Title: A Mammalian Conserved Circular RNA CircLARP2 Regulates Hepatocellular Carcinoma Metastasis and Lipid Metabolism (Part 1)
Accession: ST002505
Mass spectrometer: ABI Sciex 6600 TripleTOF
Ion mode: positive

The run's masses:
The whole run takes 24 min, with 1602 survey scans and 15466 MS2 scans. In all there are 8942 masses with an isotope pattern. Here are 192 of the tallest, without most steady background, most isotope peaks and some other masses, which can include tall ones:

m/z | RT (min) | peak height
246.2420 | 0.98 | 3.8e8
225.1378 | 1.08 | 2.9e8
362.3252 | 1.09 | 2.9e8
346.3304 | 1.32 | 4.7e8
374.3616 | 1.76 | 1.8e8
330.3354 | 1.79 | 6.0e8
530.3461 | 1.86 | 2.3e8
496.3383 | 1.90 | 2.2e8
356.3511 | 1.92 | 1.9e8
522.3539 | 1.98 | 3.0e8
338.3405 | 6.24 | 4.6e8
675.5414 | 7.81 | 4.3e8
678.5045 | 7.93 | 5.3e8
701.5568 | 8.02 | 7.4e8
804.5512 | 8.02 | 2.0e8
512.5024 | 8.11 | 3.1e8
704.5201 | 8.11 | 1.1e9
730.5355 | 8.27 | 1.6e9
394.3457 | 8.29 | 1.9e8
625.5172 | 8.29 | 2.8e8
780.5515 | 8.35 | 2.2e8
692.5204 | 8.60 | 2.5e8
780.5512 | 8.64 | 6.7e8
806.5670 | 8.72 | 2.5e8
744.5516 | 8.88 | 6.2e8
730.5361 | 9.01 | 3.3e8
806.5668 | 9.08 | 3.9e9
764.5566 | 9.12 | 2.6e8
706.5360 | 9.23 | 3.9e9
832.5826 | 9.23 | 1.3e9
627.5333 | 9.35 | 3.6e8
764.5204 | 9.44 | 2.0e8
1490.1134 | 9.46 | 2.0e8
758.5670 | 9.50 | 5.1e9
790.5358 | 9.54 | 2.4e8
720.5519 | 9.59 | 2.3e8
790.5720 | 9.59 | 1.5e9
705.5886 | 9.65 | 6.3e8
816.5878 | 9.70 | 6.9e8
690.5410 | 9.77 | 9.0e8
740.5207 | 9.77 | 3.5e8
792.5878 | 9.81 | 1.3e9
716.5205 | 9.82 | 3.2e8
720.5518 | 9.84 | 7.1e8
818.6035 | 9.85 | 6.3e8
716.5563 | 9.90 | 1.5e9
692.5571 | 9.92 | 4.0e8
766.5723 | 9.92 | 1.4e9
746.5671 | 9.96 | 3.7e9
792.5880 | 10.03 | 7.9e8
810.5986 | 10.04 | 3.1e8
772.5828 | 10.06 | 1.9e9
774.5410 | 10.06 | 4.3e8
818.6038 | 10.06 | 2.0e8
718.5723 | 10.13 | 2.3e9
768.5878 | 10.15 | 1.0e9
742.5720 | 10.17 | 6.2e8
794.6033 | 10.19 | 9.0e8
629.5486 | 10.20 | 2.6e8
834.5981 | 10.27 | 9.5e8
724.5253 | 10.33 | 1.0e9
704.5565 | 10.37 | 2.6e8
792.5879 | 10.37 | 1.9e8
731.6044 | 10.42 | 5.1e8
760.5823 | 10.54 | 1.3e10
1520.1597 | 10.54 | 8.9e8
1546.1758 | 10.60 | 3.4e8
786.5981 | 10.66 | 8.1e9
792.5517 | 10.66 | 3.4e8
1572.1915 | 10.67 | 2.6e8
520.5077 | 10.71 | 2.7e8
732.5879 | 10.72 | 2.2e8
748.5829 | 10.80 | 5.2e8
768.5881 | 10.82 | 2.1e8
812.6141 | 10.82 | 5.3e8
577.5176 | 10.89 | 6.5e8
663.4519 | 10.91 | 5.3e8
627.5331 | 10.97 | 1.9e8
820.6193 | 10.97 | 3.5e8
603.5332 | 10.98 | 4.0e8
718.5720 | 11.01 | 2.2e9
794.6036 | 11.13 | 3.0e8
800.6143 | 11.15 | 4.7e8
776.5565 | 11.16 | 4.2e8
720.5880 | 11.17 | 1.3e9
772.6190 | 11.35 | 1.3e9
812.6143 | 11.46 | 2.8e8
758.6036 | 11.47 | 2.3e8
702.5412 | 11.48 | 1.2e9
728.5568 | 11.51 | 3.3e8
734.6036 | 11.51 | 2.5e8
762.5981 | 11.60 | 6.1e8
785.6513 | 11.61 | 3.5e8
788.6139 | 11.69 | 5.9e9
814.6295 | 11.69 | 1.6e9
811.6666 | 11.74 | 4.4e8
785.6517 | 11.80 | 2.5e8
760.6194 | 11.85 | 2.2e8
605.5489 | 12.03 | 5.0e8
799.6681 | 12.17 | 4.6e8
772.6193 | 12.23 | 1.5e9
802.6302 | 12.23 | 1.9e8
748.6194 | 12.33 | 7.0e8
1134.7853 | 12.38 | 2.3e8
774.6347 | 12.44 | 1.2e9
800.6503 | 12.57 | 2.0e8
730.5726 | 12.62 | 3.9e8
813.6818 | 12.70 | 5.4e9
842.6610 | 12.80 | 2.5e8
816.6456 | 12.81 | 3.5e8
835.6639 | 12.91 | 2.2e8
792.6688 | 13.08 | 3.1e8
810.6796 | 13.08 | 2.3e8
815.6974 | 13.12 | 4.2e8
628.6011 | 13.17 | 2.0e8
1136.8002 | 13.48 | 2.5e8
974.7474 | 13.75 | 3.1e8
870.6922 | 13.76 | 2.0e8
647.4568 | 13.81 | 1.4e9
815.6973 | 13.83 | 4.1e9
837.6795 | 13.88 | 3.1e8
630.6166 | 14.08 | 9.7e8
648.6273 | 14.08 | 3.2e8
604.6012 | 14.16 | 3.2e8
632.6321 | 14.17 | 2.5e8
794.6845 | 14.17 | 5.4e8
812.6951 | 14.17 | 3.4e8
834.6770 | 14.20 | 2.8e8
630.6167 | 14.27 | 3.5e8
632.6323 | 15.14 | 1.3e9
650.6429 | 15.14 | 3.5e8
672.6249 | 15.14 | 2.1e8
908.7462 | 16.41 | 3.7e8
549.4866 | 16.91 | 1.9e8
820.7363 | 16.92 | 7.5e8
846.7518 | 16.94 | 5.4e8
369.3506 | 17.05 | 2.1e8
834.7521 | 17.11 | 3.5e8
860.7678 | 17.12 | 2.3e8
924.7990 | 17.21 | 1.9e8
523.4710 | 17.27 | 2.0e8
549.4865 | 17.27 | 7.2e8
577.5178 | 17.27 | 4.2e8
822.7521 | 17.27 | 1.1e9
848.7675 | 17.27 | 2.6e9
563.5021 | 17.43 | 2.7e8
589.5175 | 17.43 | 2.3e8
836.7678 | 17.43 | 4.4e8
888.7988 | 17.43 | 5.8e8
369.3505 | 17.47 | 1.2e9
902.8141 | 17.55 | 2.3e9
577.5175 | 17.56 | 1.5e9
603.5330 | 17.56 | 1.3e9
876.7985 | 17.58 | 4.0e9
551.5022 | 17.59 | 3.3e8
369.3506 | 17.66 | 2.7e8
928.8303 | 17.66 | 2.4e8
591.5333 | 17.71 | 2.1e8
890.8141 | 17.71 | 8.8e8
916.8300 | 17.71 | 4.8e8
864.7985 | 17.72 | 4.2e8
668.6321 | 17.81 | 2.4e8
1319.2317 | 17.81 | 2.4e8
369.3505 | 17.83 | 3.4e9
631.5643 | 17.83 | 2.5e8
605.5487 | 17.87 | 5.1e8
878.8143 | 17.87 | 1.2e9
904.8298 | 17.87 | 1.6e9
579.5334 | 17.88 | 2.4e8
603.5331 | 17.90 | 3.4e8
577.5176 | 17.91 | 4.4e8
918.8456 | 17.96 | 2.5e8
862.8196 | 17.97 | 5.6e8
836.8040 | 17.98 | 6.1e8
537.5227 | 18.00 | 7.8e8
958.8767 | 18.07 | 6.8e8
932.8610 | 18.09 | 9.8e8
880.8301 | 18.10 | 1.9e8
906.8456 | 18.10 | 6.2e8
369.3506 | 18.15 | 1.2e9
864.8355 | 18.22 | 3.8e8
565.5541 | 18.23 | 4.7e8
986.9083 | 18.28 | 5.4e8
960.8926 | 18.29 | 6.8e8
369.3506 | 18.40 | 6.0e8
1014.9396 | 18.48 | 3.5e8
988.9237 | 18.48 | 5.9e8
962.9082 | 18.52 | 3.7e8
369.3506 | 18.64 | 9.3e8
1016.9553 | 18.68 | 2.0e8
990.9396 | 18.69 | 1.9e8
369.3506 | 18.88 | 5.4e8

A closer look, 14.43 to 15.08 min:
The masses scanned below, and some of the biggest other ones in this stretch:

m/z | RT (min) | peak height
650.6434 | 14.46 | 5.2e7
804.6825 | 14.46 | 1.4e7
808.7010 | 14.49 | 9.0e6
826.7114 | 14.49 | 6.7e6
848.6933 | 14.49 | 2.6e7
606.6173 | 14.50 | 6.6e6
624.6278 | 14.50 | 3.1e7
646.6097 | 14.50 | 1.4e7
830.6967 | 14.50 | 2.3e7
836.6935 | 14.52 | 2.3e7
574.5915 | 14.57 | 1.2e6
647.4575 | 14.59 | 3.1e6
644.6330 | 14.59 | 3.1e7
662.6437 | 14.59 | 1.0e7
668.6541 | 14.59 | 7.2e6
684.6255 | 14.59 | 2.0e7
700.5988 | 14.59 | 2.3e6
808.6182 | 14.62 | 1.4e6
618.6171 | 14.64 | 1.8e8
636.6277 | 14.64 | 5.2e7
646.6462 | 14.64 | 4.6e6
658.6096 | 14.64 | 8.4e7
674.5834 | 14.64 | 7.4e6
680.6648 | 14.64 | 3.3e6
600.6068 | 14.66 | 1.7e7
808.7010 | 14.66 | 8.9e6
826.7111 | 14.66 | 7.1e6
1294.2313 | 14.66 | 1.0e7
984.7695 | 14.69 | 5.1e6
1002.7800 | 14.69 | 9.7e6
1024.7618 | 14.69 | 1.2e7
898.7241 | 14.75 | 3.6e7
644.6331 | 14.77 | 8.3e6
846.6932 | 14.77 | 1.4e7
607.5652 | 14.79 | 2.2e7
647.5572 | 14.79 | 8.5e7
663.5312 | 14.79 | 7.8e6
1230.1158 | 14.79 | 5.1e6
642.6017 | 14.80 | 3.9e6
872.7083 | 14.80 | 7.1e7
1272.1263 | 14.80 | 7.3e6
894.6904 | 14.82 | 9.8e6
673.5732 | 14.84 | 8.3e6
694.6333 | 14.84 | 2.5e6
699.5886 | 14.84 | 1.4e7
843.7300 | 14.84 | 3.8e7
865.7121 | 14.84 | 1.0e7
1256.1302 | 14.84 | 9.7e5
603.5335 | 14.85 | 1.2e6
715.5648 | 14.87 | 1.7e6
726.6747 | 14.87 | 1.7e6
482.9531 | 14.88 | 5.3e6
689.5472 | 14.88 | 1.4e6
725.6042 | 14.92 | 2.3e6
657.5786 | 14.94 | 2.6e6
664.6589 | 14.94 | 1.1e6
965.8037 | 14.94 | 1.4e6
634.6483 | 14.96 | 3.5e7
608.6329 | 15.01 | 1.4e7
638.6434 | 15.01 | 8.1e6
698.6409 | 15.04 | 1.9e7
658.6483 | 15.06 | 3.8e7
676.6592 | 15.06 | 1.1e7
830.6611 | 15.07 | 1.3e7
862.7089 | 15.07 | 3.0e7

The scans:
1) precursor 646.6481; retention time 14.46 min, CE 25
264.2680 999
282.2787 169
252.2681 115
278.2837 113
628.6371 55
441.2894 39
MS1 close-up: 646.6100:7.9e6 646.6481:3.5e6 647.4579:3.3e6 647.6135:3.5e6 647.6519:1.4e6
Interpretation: Ion C43H84NO2+, likely [M+H-H2O]+ of C43H85NO3; structure open. Confidence 0.99. Class: Sphingolipids. The spectrum may be mixed.
Peak formulas, by exact mass:
252.2681 = C17H34N+
264.2680 = C18H34N+
278.2837 = C19H36N+
282.2787 = C18H36NO+

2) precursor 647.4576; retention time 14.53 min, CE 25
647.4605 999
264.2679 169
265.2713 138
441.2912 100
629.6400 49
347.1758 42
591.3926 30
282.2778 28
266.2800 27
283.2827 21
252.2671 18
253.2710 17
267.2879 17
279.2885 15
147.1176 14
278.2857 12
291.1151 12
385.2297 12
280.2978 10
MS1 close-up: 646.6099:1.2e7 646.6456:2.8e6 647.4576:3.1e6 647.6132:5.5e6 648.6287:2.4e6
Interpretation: Composition C42H64O3P+; not identified further. This scan alone may not settle the call. The spectrum may be mixed.

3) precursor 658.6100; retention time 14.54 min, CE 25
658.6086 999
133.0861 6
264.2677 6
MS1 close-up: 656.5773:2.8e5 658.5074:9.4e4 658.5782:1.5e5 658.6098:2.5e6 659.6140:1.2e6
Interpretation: Lipid Cer 41:1;O2 (C41H81NO3, [M+Na]+); chains and positions are not fixed. This ion alone may not settle the call. Confidence 0.92.

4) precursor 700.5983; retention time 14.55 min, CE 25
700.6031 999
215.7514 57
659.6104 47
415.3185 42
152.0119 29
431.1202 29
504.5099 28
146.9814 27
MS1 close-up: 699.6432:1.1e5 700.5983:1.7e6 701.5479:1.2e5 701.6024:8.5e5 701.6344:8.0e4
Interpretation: Composition C43H83KNO3+; not identified further. This ion alone may not settle the call.

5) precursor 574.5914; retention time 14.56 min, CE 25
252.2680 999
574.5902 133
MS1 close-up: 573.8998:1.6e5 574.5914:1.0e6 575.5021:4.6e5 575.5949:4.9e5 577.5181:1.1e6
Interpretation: Formula candidates: C39H76NO+ 0.87.

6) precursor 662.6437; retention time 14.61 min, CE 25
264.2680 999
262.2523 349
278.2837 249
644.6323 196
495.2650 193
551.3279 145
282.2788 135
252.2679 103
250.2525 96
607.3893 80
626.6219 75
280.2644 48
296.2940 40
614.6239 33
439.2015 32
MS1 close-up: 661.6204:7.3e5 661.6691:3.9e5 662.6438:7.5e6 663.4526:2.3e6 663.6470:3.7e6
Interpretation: Appears at about the same time as scan 4, and the two masses fit one molecule, C43H83NO3, as [M+K]+ there and [M+H]+ here. Fragments are those of a ceramide. Mass fits Cer 43:2;O2, C43H83NO3, as [M+H]+.
Peak formulas, by exact mass:
250.2525 = C17H32N+
252.2679 = C17H34N+
262.2523 = C18H32N+
264.2680 = C18H34N+
278.2837 = C19H36N+
280.2644 = C18H34NO+
282.2788 = C18H36NO+
296.2940 = C19H38NO+
626.6219 = C43H80NO+ (loss of 2 H2O)
644.6323 = C43H82NO2+ (loss of H2O)

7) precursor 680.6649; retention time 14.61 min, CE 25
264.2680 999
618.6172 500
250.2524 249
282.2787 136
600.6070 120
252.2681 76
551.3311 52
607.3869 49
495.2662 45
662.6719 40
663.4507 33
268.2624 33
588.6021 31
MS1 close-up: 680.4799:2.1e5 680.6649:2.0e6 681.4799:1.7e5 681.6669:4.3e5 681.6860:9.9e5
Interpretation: Formula candidates: C42H86N3O3+ 0.78. If right, neutral C42H85N3O3, [M+H]+. If C42H86N3O3+: assigned product ions: 618.6172 C41H80NO2+, 600.6070 C41H78NO+, 282.2787 C18H36NO+, 264.2680 C18H34N+, 252.2681 C17H34N+, 250.2524 C17H32N+.

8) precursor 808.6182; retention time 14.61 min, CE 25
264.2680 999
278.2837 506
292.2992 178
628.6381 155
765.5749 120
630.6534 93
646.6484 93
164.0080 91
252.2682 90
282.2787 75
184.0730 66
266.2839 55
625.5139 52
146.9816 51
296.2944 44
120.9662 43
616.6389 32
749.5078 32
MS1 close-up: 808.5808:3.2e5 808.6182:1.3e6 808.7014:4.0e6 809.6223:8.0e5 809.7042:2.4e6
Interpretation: Likely the lipid PE O-40:2 (C45H88NO7P, [M+Na]+). This ion alone may not settle the call. Confidence 0.86. The spectrum may be mixed.
Peak formulas, by exact mass:
146.9816 = C2H5NaO4P+
164.0080 = C2H8NNaO4P+
252.2682 = C17H34N+
264.2680 = C18H34N+
266.2839 = C18H36N+
278.2837 = C19H36N+
282.2787 = C18H36NO+
292.2992 = C20H38N+
296.2944 = C19H38NO+
765.5749 = C43H83NaO7P+ (loss of C2H5N)

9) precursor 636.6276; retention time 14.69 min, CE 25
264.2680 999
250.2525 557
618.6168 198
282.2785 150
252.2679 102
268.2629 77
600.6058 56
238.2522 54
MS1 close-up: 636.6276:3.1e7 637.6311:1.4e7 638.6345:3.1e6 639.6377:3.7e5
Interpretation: Elutes with scan 3, and together they fit one molecule, C41H81NO3, as [M+Na]+ there and [M+H]+ here. Fragments are those of a ceramide. Mass fits Cer 41:1;O2, C41H81NO3, as [M+H]+.
Peak formulas, by exact mass:
238.2522 = C16H32N+
250.2525 = C17H32N+
252.2679 = C17H34N+
264.2680 = C18H34N+
268.2629 = C17H34NO+
282.2785 = C18H36NO+
618.6168 = C41H80NO2+ (loss of H2O)

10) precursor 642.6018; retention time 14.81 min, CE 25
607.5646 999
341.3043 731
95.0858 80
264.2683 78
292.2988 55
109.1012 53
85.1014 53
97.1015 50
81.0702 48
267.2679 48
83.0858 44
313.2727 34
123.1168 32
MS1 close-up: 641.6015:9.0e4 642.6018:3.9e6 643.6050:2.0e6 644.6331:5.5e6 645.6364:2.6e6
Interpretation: Fragments are those of a diacylglycerol. Mass fits DG 18:0_18:0, C39H76O5, as [M+NH4]+.
Peak formulas, by exact mass:
81.0702 = C6H9+
83.0858 = C6H11+
85.1014 = C6H13+
95.0858 = C7H11+
97.1015 = C7H13+
109.1012 = C8H13+
264.2683 = C18H34N+
267.2679 = C18H35O+
341.3043 = C21H41O3+
607.5646 = C39H75O4+ (loss of H2O + NH3)

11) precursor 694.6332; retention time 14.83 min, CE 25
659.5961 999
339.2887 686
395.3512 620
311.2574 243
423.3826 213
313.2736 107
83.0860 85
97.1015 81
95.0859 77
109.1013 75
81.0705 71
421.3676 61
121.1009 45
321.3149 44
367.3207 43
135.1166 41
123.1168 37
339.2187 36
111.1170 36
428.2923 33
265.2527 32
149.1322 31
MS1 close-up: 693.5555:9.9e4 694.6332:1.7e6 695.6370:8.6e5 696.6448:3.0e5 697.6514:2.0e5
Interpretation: DG 40:2, C43H80O5, [M+NH4]+; diacylglycerol by its class-specific fragments.
Peak formulas, by exact mass:
81.0705 = C6H9+
83.0860 = C6H11+
95.0859 = C7H11+
97.1015 = C7H13+
109.1013 = C8H13+
121.1009 = C9H13+
135.1166 = C10H15+
311.2574 = C19H35O3+
313.2736 = C19H37O3+
321.3149 = C22H41O+
339.2887 = C21H39O3+
367.3207 = C23H43O3+
395.3512 = C25H47O3+
421.3676 = C27H49O3+
423.3826 = C27H51O3+
659.5961 = C43H79O4+ (loss of H2O + NH3)

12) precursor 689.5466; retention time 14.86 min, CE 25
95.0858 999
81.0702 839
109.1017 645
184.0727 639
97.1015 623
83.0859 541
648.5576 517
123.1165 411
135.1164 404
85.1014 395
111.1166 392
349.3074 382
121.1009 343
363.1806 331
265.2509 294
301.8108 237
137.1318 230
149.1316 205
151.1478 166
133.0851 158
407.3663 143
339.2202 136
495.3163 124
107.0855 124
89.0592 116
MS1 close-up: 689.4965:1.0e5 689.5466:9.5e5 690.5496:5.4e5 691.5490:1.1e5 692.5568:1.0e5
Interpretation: Small ions: 151.1478 C11H19+, 135.1164 C10H15+, 123.1165 C9H15+, 121.1009 C9H13+, 111.1166 C8H15+, 109.1017 C8H13+, 107.0855 C8H11+, 97.1015 C7H13+, 95.0858 C7H11+, 89.0592 C4H9O2+, 85.1014 C6H13+, 83.0859 C6H11+, 81.0702 C6H9+.

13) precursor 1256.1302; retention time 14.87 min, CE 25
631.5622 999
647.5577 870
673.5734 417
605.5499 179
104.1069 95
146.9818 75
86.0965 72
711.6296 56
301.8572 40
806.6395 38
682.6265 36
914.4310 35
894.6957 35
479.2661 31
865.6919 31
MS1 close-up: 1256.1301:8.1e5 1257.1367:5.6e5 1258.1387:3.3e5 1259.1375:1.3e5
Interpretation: Small ions: 104.1069 C5H14NO+, 86.0965 C5H12N+.

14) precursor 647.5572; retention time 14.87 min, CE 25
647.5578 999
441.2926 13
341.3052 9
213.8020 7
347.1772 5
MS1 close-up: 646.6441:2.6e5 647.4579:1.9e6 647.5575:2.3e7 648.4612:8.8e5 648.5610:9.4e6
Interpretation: Comes out with scan 10, and the two masses fit one molecule, C39H76O5, as [M+NH4]+ there and [M+Na]+ here. So this ion is probably C39H76NaO5+.

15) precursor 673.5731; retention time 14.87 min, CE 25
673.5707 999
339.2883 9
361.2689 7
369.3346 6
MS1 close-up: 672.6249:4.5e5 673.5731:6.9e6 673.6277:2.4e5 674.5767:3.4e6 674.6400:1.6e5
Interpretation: Composition C41H78NaO5+; not identified further. This ion alone may not settle the call.

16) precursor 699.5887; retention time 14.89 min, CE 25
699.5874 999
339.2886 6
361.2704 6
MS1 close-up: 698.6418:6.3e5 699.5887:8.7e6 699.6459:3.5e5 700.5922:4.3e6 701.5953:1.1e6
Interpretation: Elutes with scan 11, and the two masses fit one molecule, C43H80O5, as [M+NH4]+ there and [M+Na]+ here. That would make the ion C43H80NaO5+.
Peak formulas, by exact mass:
339.2886 = C21H39O3+
361.2704 = C21H38NaO3+
699.5874 = C43H80NaO5+ (precursor)

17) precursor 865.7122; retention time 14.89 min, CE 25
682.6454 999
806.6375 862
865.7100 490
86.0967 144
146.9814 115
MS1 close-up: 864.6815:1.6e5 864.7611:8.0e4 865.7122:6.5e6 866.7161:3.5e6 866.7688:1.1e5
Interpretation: A weak lead: SM 44:1;O2, C49H99N2O6P, [M+Na]+. Confidence 0.60.
Peak formulas, by exact mass:
86.0967 = C5H12N+
146.9814 = C2H5NaO4P+
682.6454 = C44H85NNaO2+
806.6375 = C46H90NNaO6P+ (loss of C3H9N)
865.7100 = C49H99N2NaO6P+ (precursor)

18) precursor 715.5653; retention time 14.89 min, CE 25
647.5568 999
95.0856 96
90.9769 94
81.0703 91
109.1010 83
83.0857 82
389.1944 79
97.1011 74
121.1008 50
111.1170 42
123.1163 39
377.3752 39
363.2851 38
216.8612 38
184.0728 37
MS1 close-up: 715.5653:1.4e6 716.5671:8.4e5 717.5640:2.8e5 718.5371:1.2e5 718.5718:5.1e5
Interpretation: Appears at about the same time as scan 11, and the two masses fit one molecule, C43H80O5, as [M+NH4]+ there and [M+K]+ here. Going by this scan only: Small ions: 121.1008 C9H13+, 109.1010 C8H13+, 97.1011 C7H13+, 95.0856 C7H11+, 83.0857 C6H11+, 81.0703 C6H9+.

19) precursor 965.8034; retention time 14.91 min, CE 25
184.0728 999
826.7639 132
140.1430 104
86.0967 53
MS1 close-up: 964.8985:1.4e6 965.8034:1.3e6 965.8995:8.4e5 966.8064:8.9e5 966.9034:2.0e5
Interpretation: Small ions: 140.1430 C9H18N+, 86.0967 C5H12N+.

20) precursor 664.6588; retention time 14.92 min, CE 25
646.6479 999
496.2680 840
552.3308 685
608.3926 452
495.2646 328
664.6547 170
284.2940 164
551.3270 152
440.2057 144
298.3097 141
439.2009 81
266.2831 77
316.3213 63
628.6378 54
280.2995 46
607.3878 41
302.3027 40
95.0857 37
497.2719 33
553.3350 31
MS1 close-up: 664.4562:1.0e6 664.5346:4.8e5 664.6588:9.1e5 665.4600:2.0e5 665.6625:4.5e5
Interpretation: Ion C43H86NO3+, likely [M+H]+ of C43H85NO3; structure open. Some main peaks are unassigned, so the spectrum may be mixed. The spectrum may be mixed.

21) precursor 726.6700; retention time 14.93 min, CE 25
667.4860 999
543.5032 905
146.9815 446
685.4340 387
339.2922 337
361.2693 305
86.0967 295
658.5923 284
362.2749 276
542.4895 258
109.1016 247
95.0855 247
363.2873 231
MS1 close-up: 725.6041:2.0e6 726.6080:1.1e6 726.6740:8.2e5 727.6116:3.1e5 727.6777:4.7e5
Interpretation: Small ions: 109.1016 C8H13+, 95.0855 C7H11+, 86.0967 C5H12N+. Often a marker: 86.0967 (leucine or isoleucine immonium); isomers are possible. The spectrum may be mixed.

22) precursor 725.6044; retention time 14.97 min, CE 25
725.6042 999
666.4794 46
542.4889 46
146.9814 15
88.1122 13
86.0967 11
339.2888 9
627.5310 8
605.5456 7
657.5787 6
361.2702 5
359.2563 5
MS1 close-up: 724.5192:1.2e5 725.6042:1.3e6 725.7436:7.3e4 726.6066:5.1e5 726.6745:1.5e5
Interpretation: Small ions: 88.1122 C5H14N+, 86.0967 C5H12N+. Often a marker: 86.0967 (leucine or isoleucine immonium); isomers are possible.

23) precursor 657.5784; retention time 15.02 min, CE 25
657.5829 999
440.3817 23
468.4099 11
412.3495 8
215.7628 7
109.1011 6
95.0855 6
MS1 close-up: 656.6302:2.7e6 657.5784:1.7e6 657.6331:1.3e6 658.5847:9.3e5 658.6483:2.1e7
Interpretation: Small ions: 109.1011 C8H13+, 95.0855 C7H11+.

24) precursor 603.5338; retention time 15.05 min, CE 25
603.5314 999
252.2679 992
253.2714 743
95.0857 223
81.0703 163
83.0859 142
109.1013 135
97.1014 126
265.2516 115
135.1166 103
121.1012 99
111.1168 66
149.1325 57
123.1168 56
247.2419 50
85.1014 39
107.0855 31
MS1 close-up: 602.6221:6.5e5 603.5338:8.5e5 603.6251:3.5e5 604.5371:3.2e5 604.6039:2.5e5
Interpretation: Small ions: 149.1325 C11H17+, 135.1166 C10H15+, 123.1168 C9H15+, 121.1012 C9H13+, 111.1168 C8H15+, 109.1013 C8H13+, 97.1014 C7H13+, 95.0857 C7H11+, 83.0859 C6H11+, 81.0703 C6H9+.

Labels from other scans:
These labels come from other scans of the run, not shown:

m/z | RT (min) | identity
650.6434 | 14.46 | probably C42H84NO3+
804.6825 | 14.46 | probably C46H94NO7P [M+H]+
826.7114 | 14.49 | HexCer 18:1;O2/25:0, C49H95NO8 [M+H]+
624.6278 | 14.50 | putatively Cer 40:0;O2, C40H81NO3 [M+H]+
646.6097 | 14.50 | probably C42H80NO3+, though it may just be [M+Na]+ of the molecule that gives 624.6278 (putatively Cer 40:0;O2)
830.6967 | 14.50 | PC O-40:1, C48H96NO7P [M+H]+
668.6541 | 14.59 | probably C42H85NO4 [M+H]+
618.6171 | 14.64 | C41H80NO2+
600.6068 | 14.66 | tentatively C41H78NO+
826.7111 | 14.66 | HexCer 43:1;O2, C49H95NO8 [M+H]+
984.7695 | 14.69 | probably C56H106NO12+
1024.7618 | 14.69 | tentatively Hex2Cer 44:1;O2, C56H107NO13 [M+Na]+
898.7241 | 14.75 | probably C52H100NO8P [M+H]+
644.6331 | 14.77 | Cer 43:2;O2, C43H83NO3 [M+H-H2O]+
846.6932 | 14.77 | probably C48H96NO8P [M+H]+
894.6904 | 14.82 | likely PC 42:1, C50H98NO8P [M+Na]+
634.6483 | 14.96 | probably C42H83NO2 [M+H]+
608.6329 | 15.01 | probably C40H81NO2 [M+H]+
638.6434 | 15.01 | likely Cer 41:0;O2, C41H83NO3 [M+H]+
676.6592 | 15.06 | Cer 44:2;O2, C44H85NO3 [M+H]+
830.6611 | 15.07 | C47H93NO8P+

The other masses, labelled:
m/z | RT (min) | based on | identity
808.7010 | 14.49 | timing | probably [M+H-H2O]+ of the molecule that gives 826.7114 (HexCer 18:1;O2/25:0)
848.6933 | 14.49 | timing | probably [M+Na]+ of the molecule that gives 826.7114 (HexCer 18:1;O2/25:0)
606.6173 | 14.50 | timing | probably [M+H-H2O]+ of the molecule that gives 624.6278 (putatively Cer 40:0;O2)
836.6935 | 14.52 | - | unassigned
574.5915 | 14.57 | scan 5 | unassigned
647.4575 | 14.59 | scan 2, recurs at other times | probably C42H64O3P+ (the spectrum may be mixed) (perhaps background, or a peak's tail)
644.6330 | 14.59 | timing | probably [M+H-H2O]+ of the molecule that gives 662.6437 (Cer 43:2;O2)
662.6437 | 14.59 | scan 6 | Cer 43:2;O2, C43H83NO3 [M+H]+
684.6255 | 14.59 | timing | probably [M+Na]+ of the molecule that gives 662.6437 (Cer 43:2;O2)
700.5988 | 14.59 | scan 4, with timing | probably [M+K]+ of the molecule that gives 662.6437 (Cer 43:2;O2)
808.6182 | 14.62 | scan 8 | likely PE O-40:2, C45H88NO7P [M+Na]+ (the spectrum may be mixed)
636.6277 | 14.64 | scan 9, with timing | probably [M+H]+ of the molecule that gives 658.6096 (likely Cer 41:1;O2)
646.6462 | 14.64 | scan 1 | probably C43H85NO3 [M+H-H2O]+ (the spectrum may be mixed)
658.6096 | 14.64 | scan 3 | likely Cer 41:1;O2, C41H81NO3 [M+Na]+
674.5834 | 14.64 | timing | probably [M+K]+ of the molecule that gives 658.6096 (likely Cer 41:1;O2)
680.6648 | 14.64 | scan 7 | unassigned
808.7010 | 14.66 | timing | probably [M+H-H2O]+ of the molecule that gives 826.7111 (HexCer 43:1;O2)
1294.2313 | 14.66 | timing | probably [2M+Na]+ of the molecule that gives 658.6096 (likely Cer 41:1;O2)
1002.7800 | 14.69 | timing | probably [M+H]+ of the molecule that gives 1024.7618 (tentatively Hex2Cer 44:1;O2)
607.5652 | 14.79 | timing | probably [M+H-H2O]+ of the molecule that gives 642.6017 (DG 18:0_18:0)
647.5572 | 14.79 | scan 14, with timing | probably [M+Na]+ of the molecule that gives 642.6017 (DG 18:0_18:0)
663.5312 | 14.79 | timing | probably [M+K]+ of the molecule that gives 642.6017 (DG 18:0_18:0)
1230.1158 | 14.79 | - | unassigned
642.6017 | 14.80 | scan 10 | DG 18:0_18:0, C39H76O5 [M+NH4]+
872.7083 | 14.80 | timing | probably [M+H]+ of the molecule that gives 894.6904 (likely PC 42:1)
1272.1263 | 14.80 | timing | probably [2M+Na]+ of the molecule that gives 642.6017 (DG 18:0_18:0)
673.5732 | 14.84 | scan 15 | probably C41H78NaO5+
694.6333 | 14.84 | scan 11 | DG 40:2, C43H80O5 [M+NH4]+
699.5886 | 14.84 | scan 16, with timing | probably [M+Na]+ of the molecule that gives 694.6333 (DG 40:2)
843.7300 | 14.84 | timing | probably [M+H]+ of the molecule that gives 865.7121 (tentatively SM 44:1;O2)
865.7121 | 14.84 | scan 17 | tentatively SM 44:1;O2, C49H99N2O6P [M+Na]+
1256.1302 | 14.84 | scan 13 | unassigned
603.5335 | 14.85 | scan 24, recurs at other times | unassigned (perhaps background, or a peak's tail)
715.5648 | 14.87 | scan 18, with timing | probably [M+K]+ of the molecule that gives 694.6333 (DG 40:2)
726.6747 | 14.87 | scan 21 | unassigned
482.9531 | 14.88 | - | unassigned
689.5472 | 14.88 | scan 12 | unassigned
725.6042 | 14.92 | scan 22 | unassigned
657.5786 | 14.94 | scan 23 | unassigned
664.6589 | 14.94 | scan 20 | probably C43H85NO3 [M+H]+ (the spectrum may be mixed)
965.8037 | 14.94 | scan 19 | unassigned
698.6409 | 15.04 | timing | probably [M+Na]+ of the molecule that gives 676.6592 (Cer 44:2;O2)
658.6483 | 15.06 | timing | probably [M+H-H2O]+ of the molecule that gives 676.6592 (Cer 44:2;O2)
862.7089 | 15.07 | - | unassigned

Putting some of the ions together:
- At 14.49 min, 3 masses probably come from one molecule, HexCer 18:1;O2/25:0 (C49H95NO8): 826.7114 [M+H]+, 848.6933 [M+Na]+ and 808.7010 [M+H-H2O]+.
- At 14.50 min, 2 masses probably come from one molecule, putatively Cer 40:0;O2 (C40H81NO3): 624.6278 [M+H]+ and 606.6173 [M+H-H2O]+.
- At 14.59 min, 4 masses probably come from one molecule, Cer 43:2;O2 (C43H83NO3): 662.6437 [M+H]+, 684.6255 [M+Na]+, 700.5988 [M+K]+ and 644.6330 [M+H-H2O]+.
- At 14.64 min, 4 masses probably come from one molecule, likely Cer 41:1;O2 (C41H81NO3): 658.6096 [M+Na]+, 636.6277 [M+H]+, 674.5834 [M+K]+ and 1294.2313 [2M+Na]+.
- At 14.66 min, 2 masses probably come from one molecule, HexCer 43:1;O2 (C49H95NO8): 826.7111 [M+H]+ and 808.7010 [M+H-H2O]+.
- At 14.69 min, 2 masses probably come from one molecule, tentatively Hex2Cer 44:1;O2 (C56H107NO13): 1024.7618 [M+Na]+ and 1002.7800 [M+H]+.
- At 14.80 min, 5 masses probably come from one molecule, DG 18:0_18:0 (C39H76O5): 642.6017 [M+NH4]+, 647.5572 [M+Na]+, 663.5312 [M+K]+, 607.5652 [M+H-H2O]+ and 1272.1263 [2M+Na]+.
- At 14.82 min, 2 masses probably come from one molecule, likely PC 42:1 (C50H98NO8P): 894.6904 [M+Na]+ and 872.7083 [M+H]+.
- At 14.84 min, 3 masses probably come from one molecule, DG 40:2 (C43H80O5): 694.6333 [M+NH4]+, 699.5886 [M+Na]+ and 715.5648 [M+K]+.
- At 14.84 min, 2 masses probably come from one molecule, tentatively SM 44:1;O2 (C49H99N2O6P): 865.7121 [M+Na]+ and 843.7300 [M+H]+.
- At 15.06 min, 3 masses probably come from one molecule, Cer 44:2;O2 (C44H85NO3): 676.6592 [M+H]+, 698.6409 [M+Na]+ and 658.6483 [M+H-H2O]+.